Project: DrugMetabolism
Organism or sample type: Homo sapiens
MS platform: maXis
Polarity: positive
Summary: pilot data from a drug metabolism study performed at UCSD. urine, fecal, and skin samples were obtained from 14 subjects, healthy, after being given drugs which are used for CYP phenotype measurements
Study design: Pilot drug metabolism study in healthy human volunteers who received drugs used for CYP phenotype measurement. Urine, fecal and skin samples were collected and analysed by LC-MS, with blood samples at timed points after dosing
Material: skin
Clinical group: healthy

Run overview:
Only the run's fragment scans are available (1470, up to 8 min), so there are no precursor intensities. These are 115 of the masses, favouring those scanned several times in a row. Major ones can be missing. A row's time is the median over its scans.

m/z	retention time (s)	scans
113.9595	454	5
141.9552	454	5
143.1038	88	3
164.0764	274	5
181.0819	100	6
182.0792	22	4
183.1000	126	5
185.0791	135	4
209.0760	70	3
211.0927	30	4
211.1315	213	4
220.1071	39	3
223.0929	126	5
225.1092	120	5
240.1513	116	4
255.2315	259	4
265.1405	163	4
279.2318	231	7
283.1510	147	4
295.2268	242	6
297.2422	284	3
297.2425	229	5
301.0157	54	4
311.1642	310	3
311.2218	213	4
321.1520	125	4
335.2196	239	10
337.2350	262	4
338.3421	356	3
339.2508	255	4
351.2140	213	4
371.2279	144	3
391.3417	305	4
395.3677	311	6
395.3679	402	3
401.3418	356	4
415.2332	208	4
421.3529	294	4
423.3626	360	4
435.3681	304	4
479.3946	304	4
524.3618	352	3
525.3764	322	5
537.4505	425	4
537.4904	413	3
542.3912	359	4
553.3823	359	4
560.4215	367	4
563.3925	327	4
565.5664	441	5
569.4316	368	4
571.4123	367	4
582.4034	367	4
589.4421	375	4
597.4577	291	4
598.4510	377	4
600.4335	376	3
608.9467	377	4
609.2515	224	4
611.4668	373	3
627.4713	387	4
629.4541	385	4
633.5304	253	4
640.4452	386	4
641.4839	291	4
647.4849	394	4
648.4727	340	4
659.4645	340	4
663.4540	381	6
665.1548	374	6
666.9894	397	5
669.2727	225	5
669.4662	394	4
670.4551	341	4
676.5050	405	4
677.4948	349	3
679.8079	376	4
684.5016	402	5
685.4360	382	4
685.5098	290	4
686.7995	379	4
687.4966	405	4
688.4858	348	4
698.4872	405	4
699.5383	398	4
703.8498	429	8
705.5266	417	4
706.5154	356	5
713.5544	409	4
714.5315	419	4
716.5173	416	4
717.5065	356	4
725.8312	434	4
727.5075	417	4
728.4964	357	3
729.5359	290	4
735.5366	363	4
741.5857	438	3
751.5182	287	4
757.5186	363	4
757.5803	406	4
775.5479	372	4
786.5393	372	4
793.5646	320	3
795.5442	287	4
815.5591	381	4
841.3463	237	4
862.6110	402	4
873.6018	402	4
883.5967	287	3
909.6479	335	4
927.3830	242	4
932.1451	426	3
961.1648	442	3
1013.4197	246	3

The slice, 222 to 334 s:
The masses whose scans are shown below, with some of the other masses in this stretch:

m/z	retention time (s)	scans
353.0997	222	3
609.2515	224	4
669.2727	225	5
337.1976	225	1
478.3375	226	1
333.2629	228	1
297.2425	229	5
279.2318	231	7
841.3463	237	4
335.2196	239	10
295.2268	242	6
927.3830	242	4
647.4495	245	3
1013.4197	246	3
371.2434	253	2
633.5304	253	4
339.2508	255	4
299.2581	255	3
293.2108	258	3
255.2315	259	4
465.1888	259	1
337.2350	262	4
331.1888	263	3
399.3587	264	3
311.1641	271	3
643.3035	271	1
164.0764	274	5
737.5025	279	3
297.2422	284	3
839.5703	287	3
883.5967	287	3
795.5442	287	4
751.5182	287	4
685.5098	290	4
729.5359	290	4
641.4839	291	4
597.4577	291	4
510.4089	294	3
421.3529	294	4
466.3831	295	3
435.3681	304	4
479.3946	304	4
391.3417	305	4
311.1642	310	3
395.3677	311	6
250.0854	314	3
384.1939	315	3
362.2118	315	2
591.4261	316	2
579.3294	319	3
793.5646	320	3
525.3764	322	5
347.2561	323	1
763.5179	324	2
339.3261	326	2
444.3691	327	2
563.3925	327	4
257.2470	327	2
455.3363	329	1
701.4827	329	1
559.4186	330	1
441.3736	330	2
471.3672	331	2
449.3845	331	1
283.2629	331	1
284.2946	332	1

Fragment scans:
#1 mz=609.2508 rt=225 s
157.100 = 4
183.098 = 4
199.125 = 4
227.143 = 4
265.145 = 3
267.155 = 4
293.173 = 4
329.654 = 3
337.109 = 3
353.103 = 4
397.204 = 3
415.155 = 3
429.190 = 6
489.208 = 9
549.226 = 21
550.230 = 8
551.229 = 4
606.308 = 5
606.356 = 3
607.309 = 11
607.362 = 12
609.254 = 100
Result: Best ion formula, uncertain: C28H42NaO13+.
Peak formulas, by exact mass:
157.100 = C12H13+
183.098 = C8H16NaO3+
227.143 = C16H19O+
267.155 = C13H24NaO4+
397.204 = C17H33O10+
429.190 = C22H30NaO7+
549.226 = C26H38NaO11+ (loss of C2H4O2)
609.254 = C28H42NaO13+ (precursor)
Chance of each structure for C28H42O13 [M+Na]+:
Taxumairol O, CC(=O)OC1CC2(O)C(O)C3C(O)(CO)C(O)CC(OC(C)=O)C3(C)C(OC(C)=O)C(OC(C)=O)C(=C1C)C2(C)C, p=0.10
not listed, p=0.90

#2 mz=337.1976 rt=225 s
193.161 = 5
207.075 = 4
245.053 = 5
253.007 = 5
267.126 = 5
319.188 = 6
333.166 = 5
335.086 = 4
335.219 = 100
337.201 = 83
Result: Best ion formula, uncertain: C17H30NaO5+. This ion alone may not settle the call.

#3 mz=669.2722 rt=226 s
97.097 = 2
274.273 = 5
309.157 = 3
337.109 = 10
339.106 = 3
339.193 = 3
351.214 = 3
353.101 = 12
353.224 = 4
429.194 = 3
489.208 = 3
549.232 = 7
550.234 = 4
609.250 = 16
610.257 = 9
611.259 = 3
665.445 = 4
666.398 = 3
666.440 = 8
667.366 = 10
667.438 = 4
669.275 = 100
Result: Losses from the precursor: C2H4O2 to 609.250, C6H12O6 to 489.208. Formula: undetermined. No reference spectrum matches.

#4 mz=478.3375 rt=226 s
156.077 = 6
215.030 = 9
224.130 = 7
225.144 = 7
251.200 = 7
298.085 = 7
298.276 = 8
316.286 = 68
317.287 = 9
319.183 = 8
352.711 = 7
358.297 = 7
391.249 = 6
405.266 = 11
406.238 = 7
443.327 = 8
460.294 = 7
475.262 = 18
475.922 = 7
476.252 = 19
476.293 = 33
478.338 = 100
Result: A weak lead: HexCer 18:0;O2, C24H47NO8, [M+H]+.

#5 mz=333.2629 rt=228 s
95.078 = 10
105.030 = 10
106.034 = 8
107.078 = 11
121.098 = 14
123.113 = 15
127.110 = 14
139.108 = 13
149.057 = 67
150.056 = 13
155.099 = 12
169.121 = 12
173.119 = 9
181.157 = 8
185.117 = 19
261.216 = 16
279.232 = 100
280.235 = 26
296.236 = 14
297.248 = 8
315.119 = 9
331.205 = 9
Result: Best ion formula, uncertain: C18H37O5+. This ion alone may not settle the call.

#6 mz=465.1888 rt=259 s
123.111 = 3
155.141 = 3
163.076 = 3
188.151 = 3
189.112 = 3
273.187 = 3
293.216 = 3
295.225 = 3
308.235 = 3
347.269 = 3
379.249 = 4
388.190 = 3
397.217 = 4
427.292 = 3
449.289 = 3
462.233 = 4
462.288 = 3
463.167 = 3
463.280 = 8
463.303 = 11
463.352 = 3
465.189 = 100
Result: Formula: undetermined. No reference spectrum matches.

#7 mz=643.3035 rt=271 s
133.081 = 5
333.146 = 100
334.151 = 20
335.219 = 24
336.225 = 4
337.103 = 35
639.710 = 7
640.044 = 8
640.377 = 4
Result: Best ion formula, uncertain: C40H44NaO6+. This ion alone may not settle the call.

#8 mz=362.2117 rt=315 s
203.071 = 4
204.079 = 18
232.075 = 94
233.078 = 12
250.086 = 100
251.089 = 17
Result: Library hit: Octocrylene; C24H27NO2; [M+H]+; C(C)C(CCCC)COC(=O)C(C#N)=C(c1ccccc1)c1ccccc1.
Peak formulas, by exact mass:
204.079 = C15H10N+ (piece *C(C#N)=C(c1ccccc1)c1ccccc1)
232.075 = C16H10NO+ (piece *C(=O)C(C#N)=C(c1ccccc1)c1ccccc1)
250.086 = C16H12NO2+ (piece *OC(=O)C(C#N)=C(c1ccccc1)c1ccccc1)

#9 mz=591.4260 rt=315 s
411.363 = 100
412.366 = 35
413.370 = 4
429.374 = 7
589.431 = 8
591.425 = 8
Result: Likely formula C35H58O7 ([M+H]+, ion C35H59O7+).
Peak formulas, by exact mass:
411.363 = C29H47O+
429.374 = C29H49O2+
591.425 = C35H59O7+ (precursor)
Chance of each structure for C35H58O7 [M+H]+:
CCC(CCC(C)C1CCC2C3C(=O)C=C4CC(OC5OC(CO)C(O)C(O)C5O)CCC4(C)C3CCC12C)C(C)C, p=0.47
not listed, p=0.53

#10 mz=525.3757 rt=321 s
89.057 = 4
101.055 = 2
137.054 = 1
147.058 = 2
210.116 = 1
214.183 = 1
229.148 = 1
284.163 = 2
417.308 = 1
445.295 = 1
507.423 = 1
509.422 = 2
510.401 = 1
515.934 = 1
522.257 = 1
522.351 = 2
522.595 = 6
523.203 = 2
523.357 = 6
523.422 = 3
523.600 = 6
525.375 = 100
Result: Best ion formula, uncertain: C28H54NaO7+. This scan alone may not settle the call.

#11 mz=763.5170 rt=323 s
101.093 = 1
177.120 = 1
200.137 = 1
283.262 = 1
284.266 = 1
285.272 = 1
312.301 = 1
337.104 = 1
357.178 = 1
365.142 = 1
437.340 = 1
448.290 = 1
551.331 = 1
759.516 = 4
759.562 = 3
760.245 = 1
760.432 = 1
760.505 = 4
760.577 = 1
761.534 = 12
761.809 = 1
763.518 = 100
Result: Best ion formula, uncertain: C42H77NaO8P+. This ion alone may not settle the call.

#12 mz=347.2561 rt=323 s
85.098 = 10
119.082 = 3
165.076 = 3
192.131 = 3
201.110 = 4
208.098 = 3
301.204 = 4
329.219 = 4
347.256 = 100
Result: Best ion formula, uncertain: C20H36NaO3+. This ion alone may not settle the call.

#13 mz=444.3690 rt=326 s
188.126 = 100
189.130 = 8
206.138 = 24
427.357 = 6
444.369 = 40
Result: Likely formula C25H49NO5 ([M+H]+, ion C25H50NO5+).
Peak formulas, by exact mass:
188.126 = C9H18NO3+
206.138 = C9H20NO4+
444.369 = C25H50NO5+ (precursor)
Chance of each structure for C25H49NO5 [M+H]+:
CCCCCCCCCCCCCCCC(=O)OCCCNC(=O)C(O)C(C)(C)CO (in silico), p=0.21
CCCCCCCCCCCCCCCC(=O)OCC(C)(C)C(O)C(=O)NCCCO, p=0.06
not listed, p=0.73

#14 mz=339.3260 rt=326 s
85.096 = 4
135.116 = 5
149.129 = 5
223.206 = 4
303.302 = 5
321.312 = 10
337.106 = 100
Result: Best ion formula, uncertain: C22H43O2+. Some main peaks are unassigned, so the spectrum may be mixed.

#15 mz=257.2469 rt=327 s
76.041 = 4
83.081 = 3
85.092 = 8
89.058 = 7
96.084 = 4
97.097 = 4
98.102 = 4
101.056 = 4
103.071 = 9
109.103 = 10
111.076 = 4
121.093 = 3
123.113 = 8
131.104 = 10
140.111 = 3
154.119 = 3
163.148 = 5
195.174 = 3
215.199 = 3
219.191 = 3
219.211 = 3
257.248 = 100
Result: Composition C16H33O2+; not identified further.

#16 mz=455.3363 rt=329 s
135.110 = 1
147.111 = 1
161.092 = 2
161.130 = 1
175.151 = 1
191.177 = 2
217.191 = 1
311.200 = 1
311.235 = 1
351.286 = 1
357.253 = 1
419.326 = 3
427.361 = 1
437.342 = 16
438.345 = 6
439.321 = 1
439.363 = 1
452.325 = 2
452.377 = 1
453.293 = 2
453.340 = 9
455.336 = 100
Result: Fragments with one fitting formula: 147.111 C6H15N2O2+, 135.110 C5H15N2O2+. Formula: undetermined. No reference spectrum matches.

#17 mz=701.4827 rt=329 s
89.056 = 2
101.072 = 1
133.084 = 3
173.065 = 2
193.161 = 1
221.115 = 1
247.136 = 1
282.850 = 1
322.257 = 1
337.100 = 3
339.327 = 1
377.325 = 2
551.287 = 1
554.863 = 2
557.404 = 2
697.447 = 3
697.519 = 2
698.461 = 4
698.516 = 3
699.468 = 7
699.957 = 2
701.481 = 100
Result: Best ion formula, uncertain: C36H70NaO11+. This scan alone may not settle the call.

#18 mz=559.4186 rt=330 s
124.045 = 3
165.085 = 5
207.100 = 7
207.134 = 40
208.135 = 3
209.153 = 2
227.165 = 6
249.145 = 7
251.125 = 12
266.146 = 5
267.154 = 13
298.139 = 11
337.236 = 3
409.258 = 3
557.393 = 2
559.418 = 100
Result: Likely formula C29H60O8 ([M+Na]+, ion C29H60NaO8+). This ion alone may not settle the call.
Peak formulas, by exact mass:
209.153 = C13H21O2+
227.165 = C13H23O3+
559.418 = C29H60NaO8+ (precursor)

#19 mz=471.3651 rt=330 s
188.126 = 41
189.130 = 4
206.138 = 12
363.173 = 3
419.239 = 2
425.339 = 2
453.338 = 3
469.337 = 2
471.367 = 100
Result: Best ion formula, uncertain: C25H52NaO6+. This ion alone may not settle the call.

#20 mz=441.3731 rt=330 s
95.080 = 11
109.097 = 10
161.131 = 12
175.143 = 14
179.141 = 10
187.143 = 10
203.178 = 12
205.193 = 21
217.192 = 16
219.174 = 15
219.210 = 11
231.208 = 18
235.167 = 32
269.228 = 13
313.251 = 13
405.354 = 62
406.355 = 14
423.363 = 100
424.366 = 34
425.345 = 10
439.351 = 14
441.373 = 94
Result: Composition C30H49O2+; not identified further.
Peak formulas, by exact mass:
161.131 = C12H17+
179.141 = C12H19O+
203.178 = C15H23+
205.193 = C15H25+
217.192 = C16H25+
219.174 = C15H23O+
219.210 = C16H27+
231.208 = C17H27+
235.167 = C15H23O2+
269.228 = C20H29+
313.251 = C22H33O+
405.354 = C30H45+ (loss of 2 H2O)
423.363 = C30H47O+ (loss of H2O)
441.373 = C30H49O2+ (precursor)

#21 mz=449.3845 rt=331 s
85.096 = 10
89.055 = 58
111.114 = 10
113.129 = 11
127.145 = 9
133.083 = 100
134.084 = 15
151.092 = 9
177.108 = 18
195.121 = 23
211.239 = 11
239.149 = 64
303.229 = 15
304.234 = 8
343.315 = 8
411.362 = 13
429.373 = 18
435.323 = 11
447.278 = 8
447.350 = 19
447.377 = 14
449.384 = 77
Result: Likely formula C25H52O6 ([M+H]+, ion C25H53O6+). Some main peaks are unassigned, so the spectrum may be mixed.

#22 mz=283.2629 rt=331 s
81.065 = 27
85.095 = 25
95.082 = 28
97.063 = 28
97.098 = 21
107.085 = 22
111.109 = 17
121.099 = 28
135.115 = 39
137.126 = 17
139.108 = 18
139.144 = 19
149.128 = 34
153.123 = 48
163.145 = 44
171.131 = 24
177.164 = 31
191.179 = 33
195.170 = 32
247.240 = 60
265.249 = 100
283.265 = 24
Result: Composition C18H35O2+; not identified further. Some main peaks are unassigned, so the spectrum may be mixed.

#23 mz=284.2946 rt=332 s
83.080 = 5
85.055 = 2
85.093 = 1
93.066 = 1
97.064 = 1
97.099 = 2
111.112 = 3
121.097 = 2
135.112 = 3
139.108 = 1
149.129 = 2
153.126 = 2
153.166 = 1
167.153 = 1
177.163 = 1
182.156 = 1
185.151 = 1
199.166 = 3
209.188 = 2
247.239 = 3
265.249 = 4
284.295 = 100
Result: Best ion formula, uncertain: C18H38NO+.

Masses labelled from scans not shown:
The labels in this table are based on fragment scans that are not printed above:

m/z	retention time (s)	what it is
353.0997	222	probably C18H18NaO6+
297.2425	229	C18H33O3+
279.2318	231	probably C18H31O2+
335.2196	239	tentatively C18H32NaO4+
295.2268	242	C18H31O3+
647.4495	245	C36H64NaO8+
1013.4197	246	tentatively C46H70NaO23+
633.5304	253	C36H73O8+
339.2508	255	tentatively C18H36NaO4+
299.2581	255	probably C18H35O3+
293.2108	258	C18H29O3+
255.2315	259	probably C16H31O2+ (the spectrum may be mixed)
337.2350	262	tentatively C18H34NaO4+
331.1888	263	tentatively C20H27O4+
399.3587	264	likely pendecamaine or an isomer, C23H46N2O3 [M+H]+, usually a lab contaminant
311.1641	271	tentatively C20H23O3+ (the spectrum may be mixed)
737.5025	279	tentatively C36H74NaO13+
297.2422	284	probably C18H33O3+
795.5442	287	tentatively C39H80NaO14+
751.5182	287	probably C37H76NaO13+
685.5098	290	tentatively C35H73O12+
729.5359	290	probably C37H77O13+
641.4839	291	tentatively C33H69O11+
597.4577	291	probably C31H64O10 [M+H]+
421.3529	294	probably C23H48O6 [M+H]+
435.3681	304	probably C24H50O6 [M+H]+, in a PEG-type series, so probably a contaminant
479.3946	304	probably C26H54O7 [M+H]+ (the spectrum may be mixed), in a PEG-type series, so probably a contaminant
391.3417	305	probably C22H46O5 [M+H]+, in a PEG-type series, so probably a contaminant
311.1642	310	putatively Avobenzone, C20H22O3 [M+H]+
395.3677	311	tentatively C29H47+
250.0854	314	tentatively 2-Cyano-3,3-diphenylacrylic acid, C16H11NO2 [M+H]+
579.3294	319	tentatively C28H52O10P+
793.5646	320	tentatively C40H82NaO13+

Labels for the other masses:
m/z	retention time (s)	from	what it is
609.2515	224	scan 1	tentatively C28H42NaO13+
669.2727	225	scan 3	unlabelled
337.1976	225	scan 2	tentatively C17H30NaO5+
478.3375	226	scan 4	tentatively HexCer 18:0;O2, C24H47NO8 [M+H]+
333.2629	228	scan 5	tentatively C18H37O5+
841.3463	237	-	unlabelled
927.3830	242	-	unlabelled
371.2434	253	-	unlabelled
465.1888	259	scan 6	unlabelled
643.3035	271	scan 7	tentatively C40H44NaO6+
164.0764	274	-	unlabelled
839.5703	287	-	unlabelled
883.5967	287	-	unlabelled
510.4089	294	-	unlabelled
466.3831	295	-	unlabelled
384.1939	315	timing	probably [M+Na]+ of the molecule that gives 362.2118 (putatively Octocrylene), usually a lab contaminant
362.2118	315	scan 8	putatively Octocrylene, C24H27NO2 [M+H]+, usually a lab contaminant
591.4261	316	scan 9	probably C35H58O7 [M+H]+
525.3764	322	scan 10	tentatively C28H54NaO7+, in a PEG-type series, so probably a contaminant
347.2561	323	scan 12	tentatively C20H36NaO3+
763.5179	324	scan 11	tentatively C42H77NaO8P+, in a PEG-type series, so probably a contaminant
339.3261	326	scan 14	tentatively C22H43O2+ (the spectrum may be mixed)
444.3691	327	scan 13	probably C25H49NO5 [M+H]+
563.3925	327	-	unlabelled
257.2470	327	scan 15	probably C16H33O2+
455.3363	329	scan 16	unlabelled
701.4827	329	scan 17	tentatively C36H70NaO11+, in a PEG-type series, so probably a contaminant
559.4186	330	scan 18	probably C29H60O8 [M+Na]+
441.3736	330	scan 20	C30H49O2+
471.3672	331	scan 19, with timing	probably [M+Na]+ of the molecule that gives 449.3845 (C25H52O6)
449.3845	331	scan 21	probably C25H52O6 [M+H]+ (the spectrum may be mixed)
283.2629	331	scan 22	probably C18H35O2+ (the spectrum may be mixed)
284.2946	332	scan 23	tentatively C18H38NO+

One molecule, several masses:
- At 315 s, 2 masses probably come from one molecule, putatively Octocrylene (C24H27NO2), usually a lab contaminant: 362.2118 [M+H]+ and 384.1939 [M+Na]+.
- At 331 s, 2 masses probably come from one molecule, C25H52O6: 449.3845 [M+H]+ and 471.3672 [M+Na]+.